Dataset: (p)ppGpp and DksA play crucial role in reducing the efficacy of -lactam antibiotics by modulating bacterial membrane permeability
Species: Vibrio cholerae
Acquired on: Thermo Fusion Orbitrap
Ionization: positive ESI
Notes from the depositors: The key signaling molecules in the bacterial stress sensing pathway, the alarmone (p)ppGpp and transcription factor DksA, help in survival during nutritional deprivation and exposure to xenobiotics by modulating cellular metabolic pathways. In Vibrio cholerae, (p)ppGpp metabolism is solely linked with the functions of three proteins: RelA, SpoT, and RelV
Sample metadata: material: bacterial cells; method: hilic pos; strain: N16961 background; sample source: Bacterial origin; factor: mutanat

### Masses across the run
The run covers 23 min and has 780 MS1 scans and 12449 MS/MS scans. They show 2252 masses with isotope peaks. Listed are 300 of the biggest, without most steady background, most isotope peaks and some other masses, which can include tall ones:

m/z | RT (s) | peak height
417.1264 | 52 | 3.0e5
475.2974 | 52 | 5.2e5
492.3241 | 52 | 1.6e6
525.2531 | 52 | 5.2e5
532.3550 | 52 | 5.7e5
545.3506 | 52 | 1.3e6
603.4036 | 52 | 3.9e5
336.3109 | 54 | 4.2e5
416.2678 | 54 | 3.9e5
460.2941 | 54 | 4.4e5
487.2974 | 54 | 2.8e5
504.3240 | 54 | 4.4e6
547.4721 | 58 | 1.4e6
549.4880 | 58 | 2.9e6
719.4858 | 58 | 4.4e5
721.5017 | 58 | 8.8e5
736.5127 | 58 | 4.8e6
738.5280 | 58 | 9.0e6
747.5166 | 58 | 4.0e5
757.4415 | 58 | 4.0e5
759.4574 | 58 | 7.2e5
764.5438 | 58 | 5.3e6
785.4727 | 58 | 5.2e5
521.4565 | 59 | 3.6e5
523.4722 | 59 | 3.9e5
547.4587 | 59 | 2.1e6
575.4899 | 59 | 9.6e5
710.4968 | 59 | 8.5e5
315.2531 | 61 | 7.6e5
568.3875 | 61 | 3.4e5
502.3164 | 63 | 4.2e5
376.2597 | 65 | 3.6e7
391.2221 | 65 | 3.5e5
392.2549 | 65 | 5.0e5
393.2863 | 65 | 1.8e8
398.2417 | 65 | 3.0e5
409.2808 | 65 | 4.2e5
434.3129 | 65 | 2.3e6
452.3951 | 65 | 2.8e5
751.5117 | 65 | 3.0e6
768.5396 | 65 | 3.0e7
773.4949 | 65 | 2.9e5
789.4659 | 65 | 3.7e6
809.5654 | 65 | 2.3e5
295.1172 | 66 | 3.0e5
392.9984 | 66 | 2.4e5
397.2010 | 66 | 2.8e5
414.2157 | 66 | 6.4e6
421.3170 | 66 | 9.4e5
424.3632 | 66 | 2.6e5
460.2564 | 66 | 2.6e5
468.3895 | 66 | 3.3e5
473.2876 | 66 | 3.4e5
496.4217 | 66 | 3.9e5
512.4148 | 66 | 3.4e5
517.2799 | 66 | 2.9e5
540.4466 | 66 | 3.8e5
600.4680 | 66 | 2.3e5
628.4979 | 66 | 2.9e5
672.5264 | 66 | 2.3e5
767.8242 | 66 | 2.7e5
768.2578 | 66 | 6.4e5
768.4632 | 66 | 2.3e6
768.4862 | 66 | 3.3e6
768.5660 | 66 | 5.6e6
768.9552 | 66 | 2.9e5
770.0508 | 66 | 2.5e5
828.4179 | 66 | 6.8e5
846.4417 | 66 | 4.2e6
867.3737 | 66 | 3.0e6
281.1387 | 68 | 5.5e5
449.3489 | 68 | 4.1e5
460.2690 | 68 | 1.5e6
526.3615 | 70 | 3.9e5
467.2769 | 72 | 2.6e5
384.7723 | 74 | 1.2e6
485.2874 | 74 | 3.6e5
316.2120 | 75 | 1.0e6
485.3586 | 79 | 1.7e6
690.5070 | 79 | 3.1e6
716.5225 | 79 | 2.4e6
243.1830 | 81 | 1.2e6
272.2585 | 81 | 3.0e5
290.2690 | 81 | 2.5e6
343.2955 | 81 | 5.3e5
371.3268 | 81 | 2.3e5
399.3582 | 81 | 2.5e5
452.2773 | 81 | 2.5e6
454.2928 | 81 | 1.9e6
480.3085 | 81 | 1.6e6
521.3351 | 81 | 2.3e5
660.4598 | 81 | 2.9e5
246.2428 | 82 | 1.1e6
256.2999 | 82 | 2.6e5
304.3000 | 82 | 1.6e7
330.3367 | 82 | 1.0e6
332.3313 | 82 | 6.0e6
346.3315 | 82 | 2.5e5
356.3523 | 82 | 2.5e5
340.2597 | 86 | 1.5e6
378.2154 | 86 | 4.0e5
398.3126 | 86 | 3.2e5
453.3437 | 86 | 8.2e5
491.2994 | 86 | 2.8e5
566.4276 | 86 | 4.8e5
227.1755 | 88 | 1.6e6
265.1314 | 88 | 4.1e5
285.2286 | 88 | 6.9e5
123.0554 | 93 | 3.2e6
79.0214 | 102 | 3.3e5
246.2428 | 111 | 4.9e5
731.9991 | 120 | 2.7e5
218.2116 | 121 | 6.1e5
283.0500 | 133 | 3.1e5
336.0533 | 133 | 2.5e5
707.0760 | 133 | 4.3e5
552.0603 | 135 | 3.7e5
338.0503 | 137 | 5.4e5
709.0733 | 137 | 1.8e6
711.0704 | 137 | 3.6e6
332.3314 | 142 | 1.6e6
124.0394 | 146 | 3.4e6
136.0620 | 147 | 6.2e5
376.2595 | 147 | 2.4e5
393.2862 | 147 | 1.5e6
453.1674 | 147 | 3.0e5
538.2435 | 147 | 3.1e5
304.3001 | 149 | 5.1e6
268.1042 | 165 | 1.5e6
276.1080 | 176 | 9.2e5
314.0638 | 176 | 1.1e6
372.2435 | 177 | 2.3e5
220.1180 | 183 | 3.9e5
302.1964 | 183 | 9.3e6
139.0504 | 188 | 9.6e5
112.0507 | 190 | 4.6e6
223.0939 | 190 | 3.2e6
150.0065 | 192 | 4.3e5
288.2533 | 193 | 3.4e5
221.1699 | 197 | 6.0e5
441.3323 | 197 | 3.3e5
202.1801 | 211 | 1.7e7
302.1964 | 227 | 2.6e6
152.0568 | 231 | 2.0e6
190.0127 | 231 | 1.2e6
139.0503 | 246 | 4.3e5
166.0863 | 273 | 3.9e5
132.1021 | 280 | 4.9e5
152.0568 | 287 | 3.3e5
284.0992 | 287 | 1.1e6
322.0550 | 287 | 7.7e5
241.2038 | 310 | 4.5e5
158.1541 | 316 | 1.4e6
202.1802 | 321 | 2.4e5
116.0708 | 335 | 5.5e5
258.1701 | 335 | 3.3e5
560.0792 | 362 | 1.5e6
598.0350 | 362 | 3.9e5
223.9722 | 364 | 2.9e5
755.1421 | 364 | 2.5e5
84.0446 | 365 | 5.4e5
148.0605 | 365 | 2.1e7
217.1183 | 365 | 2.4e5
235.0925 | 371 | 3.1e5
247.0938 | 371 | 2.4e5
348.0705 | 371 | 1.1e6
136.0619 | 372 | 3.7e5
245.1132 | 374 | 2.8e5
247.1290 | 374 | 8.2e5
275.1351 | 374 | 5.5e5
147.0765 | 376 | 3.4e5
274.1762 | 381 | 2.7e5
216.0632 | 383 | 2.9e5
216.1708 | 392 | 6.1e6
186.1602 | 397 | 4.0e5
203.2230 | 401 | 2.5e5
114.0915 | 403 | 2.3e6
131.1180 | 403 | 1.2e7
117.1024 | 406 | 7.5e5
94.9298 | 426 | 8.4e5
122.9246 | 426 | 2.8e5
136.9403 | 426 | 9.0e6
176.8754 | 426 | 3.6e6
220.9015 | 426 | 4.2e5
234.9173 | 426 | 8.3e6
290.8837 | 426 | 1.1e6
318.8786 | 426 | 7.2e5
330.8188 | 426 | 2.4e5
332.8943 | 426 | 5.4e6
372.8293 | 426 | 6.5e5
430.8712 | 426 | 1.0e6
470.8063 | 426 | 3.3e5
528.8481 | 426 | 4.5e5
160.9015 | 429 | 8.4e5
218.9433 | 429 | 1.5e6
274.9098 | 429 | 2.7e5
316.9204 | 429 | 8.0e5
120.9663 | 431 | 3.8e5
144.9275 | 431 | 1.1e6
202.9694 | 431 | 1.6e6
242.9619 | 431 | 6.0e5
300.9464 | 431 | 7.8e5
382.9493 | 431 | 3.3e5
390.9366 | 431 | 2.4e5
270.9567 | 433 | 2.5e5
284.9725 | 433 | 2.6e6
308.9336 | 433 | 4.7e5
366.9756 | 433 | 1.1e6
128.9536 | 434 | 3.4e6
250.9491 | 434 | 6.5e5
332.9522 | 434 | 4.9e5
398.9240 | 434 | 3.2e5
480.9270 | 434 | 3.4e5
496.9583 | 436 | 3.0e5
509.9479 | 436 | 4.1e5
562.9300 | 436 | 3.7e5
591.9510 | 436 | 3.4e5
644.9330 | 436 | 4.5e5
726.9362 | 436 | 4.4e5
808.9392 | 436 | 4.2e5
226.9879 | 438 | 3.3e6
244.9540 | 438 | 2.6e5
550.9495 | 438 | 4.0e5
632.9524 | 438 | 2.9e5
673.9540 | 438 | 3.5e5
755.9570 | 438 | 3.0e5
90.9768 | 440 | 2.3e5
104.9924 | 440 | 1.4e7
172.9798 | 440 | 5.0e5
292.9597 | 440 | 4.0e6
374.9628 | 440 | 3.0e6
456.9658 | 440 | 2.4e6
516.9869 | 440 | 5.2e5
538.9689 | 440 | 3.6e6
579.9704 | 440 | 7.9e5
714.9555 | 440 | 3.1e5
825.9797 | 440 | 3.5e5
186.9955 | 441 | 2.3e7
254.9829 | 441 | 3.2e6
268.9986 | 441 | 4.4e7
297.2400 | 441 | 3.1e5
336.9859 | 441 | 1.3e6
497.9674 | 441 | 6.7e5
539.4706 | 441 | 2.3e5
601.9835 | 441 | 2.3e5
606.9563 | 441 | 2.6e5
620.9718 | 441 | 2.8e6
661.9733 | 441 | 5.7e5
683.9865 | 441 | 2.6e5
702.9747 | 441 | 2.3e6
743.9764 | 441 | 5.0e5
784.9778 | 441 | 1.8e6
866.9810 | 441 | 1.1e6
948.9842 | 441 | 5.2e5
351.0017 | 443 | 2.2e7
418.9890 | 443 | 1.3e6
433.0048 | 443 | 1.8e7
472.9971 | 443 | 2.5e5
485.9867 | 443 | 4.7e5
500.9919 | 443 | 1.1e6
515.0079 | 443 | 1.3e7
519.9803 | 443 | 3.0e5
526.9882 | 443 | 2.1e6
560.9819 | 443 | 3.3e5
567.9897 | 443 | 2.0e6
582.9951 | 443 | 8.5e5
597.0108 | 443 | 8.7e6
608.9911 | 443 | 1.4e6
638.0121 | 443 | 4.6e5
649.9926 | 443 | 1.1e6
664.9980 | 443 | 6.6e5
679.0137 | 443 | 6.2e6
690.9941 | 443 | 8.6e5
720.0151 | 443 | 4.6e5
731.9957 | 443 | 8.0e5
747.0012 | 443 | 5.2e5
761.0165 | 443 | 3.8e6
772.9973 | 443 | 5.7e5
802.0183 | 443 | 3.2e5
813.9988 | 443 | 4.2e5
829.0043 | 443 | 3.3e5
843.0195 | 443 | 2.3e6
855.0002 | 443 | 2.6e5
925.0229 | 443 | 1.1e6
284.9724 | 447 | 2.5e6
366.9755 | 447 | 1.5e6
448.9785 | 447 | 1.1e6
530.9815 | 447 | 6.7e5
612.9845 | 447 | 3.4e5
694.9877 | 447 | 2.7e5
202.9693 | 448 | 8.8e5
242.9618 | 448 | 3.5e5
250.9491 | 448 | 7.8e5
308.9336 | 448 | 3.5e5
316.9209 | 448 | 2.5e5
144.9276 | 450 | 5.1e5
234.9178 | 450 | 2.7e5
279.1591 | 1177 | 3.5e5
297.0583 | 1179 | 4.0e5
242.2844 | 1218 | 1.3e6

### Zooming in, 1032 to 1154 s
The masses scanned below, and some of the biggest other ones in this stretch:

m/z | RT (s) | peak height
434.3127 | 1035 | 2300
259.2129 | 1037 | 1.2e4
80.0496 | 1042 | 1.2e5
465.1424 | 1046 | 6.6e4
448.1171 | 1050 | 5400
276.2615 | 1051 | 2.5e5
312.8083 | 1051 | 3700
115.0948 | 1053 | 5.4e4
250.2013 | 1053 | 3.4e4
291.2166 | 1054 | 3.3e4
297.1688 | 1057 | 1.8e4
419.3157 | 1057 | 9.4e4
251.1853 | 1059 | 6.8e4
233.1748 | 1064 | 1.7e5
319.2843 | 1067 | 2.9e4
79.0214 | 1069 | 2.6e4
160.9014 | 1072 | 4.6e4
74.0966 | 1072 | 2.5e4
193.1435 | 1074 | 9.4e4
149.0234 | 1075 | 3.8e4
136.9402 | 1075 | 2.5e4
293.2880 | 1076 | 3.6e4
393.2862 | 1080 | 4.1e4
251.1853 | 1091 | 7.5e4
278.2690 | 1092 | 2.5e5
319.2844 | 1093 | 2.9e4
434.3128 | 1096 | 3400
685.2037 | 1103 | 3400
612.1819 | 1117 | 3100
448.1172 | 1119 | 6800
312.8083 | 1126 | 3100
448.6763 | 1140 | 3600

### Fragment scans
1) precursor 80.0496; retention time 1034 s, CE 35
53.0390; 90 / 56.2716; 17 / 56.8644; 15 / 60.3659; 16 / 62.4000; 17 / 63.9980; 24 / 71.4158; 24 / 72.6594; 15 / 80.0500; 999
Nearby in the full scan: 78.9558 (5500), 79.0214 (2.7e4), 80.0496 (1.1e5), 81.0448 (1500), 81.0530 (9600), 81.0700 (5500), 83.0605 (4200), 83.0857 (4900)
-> Ion formula C5H6N+; adduct and structure open.

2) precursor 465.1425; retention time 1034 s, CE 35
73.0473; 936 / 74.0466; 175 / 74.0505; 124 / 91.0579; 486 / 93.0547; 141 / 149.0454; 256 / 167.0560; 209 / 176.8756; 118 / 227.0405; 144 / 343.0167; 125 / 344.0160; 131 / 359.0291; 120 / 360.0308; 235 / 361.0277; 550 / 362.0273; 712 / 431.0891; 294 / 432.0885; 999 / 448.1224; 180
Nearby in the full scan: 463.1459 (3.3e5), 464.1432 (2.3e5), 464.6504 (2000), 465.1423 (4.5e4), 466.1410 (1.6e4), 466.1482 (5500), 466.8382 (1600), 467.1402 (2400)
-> Likely metal adduct ion. (p = 0.81)

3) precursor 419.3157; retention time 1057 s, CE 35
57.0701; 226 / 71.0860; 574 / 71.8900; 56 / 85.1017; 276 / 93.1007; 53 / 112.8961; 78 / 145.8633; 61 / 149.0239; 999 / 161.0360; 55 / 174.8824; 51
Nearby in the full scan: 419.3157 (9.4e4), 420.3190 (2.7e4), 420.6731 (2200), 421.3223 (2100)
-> Formula candidates: C26H43O4+ 0.81. Top candidate: [M+H]+ of C26H42O4. Under C26H43O4+: fragments: 149.0239 C8H5O3+, 85.1017 C6H13+, 71.0860 C5H11+, 57.0701 C4H9+. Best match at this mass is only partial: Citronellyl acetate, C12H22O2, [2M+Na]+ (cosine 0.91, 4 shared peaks).

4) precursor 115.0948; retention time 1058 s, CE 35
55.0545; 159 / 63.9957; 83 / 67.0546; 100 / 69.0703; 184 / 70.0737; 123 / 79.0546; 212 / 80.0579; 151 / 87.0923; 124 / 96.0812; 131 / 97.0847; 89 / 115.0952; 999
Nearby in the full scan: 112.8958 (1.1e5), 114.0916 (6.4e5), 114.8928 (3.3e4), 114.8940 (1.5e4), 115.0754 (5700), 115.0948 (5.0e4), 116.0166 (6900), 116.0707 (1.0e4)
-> [M+H]+ of C6H11NO; best candidate, uncertain: Caprolactam, OC1=NCCCCC1. What was isolated is the M+1 isotope of that ion. (p = 0.68) The spectrum may be mixed.

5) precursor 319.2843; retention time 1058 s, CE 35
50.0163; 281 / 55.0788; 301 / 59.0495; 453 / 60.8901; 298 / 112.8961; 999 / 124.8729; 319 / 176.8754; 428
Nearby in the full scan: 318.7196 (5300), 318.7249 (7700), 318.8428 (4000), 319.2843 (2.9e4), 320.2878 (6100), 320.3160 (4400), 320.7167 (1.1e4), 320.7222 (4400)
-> Ion formula probably C18H39O4+. This ion alone may not settle the call. Much of the strong signal is not assigned to this ion.

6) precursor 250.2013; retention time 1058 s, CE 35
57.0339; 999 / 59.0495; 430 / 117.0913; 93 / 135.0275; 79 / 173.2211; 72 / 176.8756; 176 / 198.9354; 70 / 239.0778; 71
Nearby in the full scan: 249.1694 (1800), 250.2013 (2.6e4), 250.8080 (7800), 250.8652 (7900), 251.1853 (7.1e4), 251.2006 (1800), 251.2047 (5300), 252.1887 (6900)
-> Ion formula probably C12H28NO4+. (p = 0.67).
Possible structures for C12H24O4 [M+NH4]+ (probability): C=CCOCC(C)OCC(C)OCC(C)O, p=0.31; 2-[2-(2-prop-2-enoxypropoxy)propoxy]propan-1-ol, C=CCOC(C)COC(C)COC(C)CO, p=0.05; other, p=0.64
Assigned peaks: 57.0339: C3H5O+; 59.0495: C3H7O+; 117.0913: C6H13O2+

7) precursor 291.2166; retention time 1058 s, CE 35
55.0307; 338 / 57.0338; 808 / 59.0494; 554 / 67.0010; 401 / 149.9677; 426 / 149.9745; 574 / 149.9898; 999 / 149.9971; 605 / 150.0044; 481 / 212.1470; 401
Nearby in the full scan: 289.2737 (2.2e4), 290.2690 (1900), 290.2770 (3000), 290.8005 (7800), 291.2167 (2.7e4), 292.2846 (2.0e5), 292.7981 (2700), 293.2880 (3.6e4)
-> Ion formula probably C15H31O5+. This scan alone may not settle the call. Much of the strong signal is not assigned to this ion.

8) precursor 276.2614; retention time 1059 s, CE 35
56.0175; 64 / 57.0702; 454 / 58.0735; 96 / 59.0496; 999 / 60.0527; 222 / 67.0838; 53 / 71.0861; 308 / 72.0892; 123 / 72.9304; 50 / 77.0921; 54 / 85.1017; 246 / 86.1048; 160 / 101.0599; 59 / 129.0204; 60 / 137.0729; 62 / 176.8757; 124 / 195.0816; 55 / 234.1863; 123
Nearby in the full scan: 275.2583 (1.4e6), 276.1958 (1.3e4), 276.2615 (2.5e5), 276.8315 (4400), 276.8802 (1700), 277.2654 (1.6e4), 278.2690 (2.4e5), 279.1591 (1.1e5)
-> Ion C16H35O3+, likely [M+H]+ of C16H34O3; structure open. What was isolated is the M+1 isotope of that ion. (p = 0.90)

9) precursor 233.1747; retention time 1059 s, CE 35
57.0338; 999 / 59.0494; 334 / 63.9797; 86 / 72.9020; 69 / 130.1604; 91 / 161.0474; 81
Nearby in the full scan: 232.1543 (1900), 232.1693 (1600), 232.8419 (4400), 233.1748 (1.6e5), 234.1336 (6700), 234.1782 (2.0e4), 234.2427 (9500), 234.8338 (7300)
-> Ion formula probably C12H25O4+. (p = 0.86).
Possible structures (probability): CC=COC(C)COCC(C)OCC(C)O as [M+H]+ (in silico), p=0.05; Tetrapropylene glycol, CC(O)COC(C)COC(C)COC(C)CO as [M+H-H2O]+, p=0.05; CC=COCC(C)OCC(C)OCC(C)O as [M+H]+, p=0.04; other, p=0.86
Assigned peaks: 57.0338: C3H5O+; 59.0494: C3H7O+

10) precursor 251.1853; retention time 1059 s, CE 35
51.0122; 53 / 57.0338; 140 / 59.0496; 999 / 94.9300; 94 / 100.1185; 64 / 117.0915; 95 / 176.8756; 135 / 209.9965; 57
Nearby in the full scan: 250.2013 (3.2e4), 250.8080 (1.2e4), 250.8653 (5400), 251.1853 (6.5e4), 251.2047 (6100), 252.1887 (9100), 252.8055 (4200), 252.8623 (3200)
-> [M+H]+ of C12H26O5; best candidate, uncertain: Tetrapropylene glycol, CC(O)COC(C)COC(C)COC(C)CO. (p = 0.53). Likely class: Organooxygen compounds.
Possible structures for C12H26O5 [M+H]+ (probability): Tetrapropylene glycol, CC(O)COC(C)COC(C)COC(C)CO, p=0.53; CC(O)COC(C)COCC(C)OCC(C)O, p=0.06; 1-[2-[2-(2-hydroxypropoxy)propoxy]propoxy]propan-2-ol, CC(O)COCC(C)OCC(C)OCC(C)O, p=0.05; CC(O)COCC(C)OC(C)COCC(C)O, p=0.05; 3-[3-[3-(3-hydroxypropoxy)propoxy]propoxy]propan-1-ol, OCCCOCCCOCCCOCCCO, p=0.05; other, p=0.26
Assigned peaks: 57.0338: C3H5O+; 59.0496: C3H7O+; 117.0915: C6H13O2+

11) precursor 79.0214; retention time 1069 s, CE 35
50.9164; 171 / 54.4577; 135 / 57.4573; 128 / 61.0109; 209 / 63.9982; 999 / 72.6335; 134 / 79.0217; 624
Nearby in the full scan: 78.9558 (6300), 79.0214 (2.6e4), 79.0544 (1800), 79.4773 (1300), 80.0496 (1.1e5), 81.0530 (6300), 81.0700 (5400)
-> [M+H]+ of C2H6OS; best candidate, uncertain: Dimethyl sulfoxide, C[S+](C)[O-]. (p = 0.67).
Possible structures for C2H6OS [M+H]+ (probability): Dimethyl sulfoxide, C[S+](C)[O-], p=0.67; 2-Mercaptoethanol, OCCS, p=0.16; other, p=0.17
Assigned peaks: 61.0109: C2H5S+; 79.0217: C2H7OS+ (precursor)

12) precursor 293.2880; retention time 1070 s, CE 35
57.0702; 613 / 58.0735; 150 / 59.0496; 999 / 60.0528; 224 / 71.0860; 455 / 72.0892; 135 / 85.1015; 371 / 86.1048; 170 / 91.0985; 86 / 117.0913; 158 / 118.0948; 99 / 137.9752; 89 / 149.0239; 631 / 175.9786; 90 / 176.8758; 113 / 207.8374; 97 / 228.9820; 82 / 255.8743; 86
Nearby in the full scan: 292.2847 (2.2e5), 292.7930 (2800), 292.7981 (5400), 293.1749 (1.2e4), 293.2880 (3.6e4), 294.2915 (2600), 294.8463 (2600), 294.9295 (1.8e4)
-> Ion C16H38NO3+, likely [M+NH4]+ of C16H34O3; structure open. What was isolated is the M+1 isotope of that ion. (p = 0.89)

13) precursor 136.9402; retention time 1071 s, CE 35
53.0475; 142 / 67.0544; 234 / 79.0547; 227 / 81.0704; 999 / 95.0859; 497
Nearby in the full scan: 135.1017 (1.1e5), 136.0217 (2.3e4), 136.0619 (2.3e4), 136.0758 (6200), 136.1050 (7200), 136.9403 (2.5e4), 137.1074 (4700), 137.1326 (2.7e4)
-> No confident formula. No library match. The spectrum may be mixed.

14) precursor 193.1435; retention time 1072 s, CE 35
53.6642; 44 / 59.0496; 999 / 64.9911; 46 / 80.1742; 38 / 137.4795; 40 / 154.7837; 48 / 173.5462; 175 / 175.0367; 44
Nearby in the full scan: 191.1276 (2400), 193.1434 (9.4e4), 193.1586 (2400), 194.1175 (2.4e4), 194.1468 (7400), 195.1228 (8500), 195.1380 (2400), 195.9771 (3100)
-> Ion C9H21O4+, likely [M+H]+ of C9H20O4; structure open. (p = 0.72).
Assigned peaks: 59.0496: C3H7O+

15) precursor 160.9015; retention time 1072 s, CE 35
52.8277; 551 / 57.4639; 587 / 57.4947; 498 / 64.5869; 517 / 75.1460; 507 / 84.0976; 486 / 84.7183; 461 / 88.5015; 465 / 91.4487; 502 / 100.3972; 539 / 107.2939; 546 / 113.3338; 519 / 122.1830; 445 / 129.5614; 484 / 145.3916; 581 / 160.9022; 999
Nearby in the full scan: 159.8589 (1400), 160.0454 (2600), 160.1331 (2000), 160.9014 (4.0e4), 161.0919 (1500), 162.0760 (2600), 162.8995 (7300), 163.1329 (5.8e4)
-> Likely inorganic or metal-containing ion. This scan alone may not settle the call. (p = 0.78)

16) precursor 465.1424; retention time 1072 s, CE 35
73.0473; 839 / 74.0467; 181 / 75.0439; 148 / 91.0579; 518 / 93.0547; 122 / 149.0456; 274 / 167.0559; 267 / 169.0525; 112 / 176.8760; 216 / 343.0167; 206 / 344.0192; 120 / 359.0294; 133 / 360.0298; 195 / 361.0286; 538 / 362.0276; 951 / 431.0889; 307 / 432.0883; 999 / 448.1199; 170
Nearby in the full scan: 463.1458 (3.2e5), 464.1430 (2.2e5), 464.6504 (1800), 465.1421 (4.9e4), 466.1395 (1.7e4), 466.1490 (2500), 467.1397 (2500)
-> Likely metal adduct ion. (p = 0.81)

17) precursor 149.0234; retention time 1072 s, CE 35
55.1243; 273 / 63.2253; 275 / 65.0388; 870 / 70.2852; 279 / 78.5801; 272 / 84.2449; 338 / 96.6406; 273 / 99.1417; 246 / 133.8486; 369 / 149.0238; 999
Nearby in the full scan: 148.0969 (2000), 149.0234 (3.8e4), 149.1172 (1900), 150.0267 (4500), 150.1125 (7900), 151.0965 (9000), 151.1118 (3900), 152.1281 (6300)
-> Ion formula C8H5O3+; adduct and structure open. This scan alone may not settle the call. Much of the strong signal is not assigned to this ion.

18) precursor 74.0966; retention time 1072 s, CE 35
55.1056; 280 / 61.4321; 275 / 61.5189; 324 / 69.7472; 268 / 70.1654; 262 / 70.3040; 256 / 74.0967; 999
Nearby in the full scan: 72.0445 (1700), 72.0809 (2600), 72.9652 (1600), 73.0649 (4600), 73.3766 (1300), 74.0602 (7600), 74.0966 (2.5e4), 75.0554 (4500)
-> Ion formula C4H12N+; adduct and structure open. This scan alone may not settle the call. Much of the strong signal is not assigned to this ion.

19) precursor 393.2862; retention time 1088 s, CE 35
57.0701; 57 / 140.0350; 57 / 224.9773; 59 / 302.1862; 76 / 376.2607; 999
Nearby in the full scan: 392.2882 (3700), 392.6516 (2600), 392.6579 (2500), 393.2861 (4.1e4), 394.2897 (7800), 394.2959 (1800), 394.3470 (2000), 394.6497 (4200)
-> Ion formula C21H37N4O3+; adduct and structure open. (p = 0.94).
Assigned peaks: 57.0701: C4H9+; 140.0350: C6H6NO3+; 376.2607: C21H34N3O3+

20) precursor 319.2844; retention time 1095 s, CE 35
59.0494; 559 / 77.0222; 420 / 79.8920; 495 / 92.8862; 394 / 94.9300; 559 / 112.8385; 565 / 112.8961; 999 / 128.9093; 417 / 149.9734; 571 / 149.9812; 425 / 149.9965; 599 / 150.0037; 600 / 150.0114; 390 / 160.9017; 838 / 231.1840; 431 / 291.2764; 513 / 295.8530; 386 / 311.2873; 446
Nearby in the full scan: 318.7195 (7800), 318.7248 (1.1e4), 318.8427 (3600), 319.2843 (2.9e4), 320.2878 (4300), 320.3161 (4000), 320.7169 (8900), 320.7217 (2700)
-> Ion formula probably C18H39O4+. This ion alone may not settle the call. Much of the strong signal is not assigned to this ion.

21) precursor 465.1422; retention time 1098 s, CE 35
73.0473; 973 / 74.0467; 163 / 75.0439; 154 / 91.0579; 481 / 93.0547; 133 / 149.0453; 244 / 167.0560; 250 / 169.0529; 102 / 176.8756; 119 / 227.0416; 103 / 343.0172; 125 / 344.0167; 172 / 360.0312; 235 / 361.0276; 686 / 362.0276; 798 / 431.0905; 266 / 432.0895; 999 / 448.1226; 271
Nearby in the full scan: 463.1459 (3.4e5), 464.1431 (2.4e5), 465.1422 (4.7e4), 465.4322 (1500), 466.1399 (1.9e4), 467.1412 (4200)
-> Likely metal adduct ion. (p = 0.81)

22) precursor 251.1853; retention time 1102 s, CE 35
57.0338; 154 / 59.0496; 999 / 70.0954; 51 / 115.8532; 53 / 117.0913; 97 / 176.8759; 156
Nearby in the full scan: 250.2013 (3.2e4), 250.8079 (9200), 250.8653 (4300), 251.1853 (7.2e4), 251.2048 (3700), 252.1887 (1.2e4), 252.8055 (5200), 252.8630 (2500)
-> [M+H]+ of C12H26O5; best candidate, uncertain: Tetrapropylene glycol, CC(O)COC(C)COC(C)COC(C)CO. (p = 0.53). Likely class: Organooxygen compounds.
Possible structures for C12H26O5 [M+H]+ (probability): Tetrapropylene glycol, CC(O)COC(C)COC(C)COC(C)CO, p=0.53; CC(O)COC(C)COCC(C)OCC(C)O, p=0.06; 1-[2-[2-(2-hydroxypropoxy)propoxy]propoxy]propan-2-ol, CC(O)COCC(C)OCC(C)OCC(C)O, p=0.05; CC(O)COCC(C)OC(C)COCC(C)O, p=0.05; 3-[3-[3-(3-hydroxypropoxy)propoxy]propoxy]propan-1-ol, OCCCOCCCOCCCOCCCO, p=0.05; other, p=0.26
Assigned peaks: 57.0338: C3H5O+; 59.0496: C3H7O+; 117.0913: C6H13O2+

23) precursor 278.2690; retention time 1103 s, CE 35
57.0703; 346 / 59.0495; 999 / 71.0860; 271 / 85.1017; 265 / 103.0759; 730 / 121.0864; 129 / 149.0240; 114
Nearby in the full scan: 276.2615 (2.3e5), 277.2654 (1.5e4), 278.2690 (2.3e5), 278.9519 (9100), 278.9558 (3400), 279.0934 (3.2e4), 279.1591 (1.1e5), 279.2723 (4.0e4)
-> Tentatively 1-[2-(2-methoxyethoxy)ethoxy]decane, CCCCCCCCCCOCCOCCOC or a related isomer (C15H32O3, [M+NH4]+). (p = 0.52).
Assigned peaks: 57.0703: C4H9+; 59.0495: C3H7O+; 71.0860: C5H11+; 85.1017: C6H13+; 103.0759: C5H11O2+; 121.0864: C5H13O3+

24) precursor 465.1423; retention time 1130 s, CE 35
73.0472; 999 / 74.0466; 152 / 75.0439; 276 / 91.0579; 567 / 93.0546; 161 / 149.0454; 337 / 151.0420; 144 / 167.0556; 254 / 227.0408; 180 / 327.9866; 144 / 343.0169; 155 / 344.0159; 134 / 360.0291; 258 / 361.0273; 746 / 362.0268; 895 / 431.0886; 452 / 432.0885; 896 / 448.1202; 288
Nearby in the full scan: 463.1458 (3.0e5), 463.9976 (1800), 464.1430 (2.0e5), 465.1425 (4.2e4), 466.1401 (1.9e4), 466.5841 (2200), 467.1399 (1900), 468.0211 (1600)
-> Likely metal adduct ion. (p = 0.81)

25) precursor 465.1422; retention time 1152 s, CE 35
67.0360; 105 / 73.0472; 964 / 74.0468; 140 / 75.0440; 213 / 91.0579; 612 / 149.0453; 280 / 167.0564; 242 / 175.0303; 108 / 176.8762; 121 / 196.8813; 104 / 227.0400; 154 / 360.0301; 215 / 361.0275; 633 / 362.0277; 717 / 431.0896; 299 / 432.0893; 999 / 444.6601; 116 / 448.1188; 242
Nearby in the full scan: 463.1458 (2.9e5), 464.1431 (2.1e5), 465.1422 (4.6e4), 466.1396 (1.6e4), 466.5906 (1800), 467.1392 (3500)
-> Likely metal adduct ion. (p = 0.81)

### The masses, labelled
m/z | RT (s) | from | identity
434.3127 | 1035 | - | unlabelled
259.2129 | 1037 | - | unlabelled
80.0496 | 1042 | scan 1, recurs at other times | probably C5H6N+ (perhaps background, or a peak's tail)
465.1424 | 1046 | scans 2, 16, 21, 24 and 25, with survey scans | probably an isotope peak of 462.1469
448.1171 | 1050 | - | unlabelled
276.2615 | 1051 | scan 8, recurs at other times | perhaps an isotope peak of C16H35O3+ (perhaps background, or a peak's tail)
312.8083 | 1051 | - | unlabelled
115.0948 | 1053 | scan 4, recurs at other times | perhaps an isotope peak of C6H12NO+ (perhaps background, or a peak's tail)
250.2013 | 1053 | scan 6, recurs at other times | tentatively C12H28NO4+ (perhaps background, or a peak's tail)
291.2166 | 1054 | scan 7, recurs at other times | tentatively C15H31O5+ (the spectrum may be mixed) (perhaps background, or a peak's tail)
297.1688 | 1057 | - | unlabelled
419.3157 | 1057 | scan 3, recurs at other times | unlabelled (perhaps background, or a peak's tail)
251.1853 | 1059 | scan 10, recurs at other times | tentatively Tetrapropylene glycol, C12H26O5 [M+H]+, usually a lab contaminant (perhaps background, or a peak's tail)
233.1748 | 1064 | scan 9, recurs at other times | tentatively C12H25O4+ (perhaps background, or a peak's tail)
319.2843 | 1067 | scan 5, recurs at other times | tentatively C18H39O4+ (the spectrum may be mixed) (perhaps background, or a peak's tail)
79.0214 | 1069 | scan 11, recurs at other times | tentatively Dimethyl sulfoxide, C2H6OS [M+H]+, usually a lab contaminant (perhaps background, or a peak's tail)
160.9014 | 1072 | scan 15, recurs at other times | probably an inorganic or metal-containing ion (perhaps background, or a peak's tail)
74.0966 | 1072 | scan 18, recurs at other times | probably C4H12N+ (the spectrum may be mixed) (perhaps background, or a peak's tail)
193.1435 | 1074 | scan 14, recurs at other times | probably C9H20O4 [M+H]+ (perhaps background, or a peak's tail)
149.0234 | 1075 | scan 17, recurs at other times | probably C8H5O3+ (the spectrum may be mixed) (perhaps background, or a peak's tail)
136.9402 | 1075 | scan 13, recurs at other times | unlabelled (perhaps background, or a peak's tail)
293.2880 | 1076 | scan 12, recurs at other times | perhaps an isotope peak of C16H38NO3+ (perhaps background, or a peak's tail)
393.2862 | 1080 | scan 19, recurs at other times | C21H37N4O3+ (perhaps background, or a peak's tail)
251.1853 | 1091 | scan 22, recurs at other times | tentatively Tetrapropylene glycol, C12H26O5 [M+H]+, usually a lab contaminant (perhaps background, or a peak's tail)
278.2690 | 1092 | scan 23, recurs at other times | tentatively 1-[2-(2-methoxyethoxy)ethoxy]decane or an isomer, C15H32O3 [M+NH4]+, usually a lab contaminant (perhaps background, or a peak's tail)
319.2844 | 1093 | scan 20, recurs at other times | tentatively C18H39O4+ (the spectrum may be mixed) (perhaps background, or a peak's tail)
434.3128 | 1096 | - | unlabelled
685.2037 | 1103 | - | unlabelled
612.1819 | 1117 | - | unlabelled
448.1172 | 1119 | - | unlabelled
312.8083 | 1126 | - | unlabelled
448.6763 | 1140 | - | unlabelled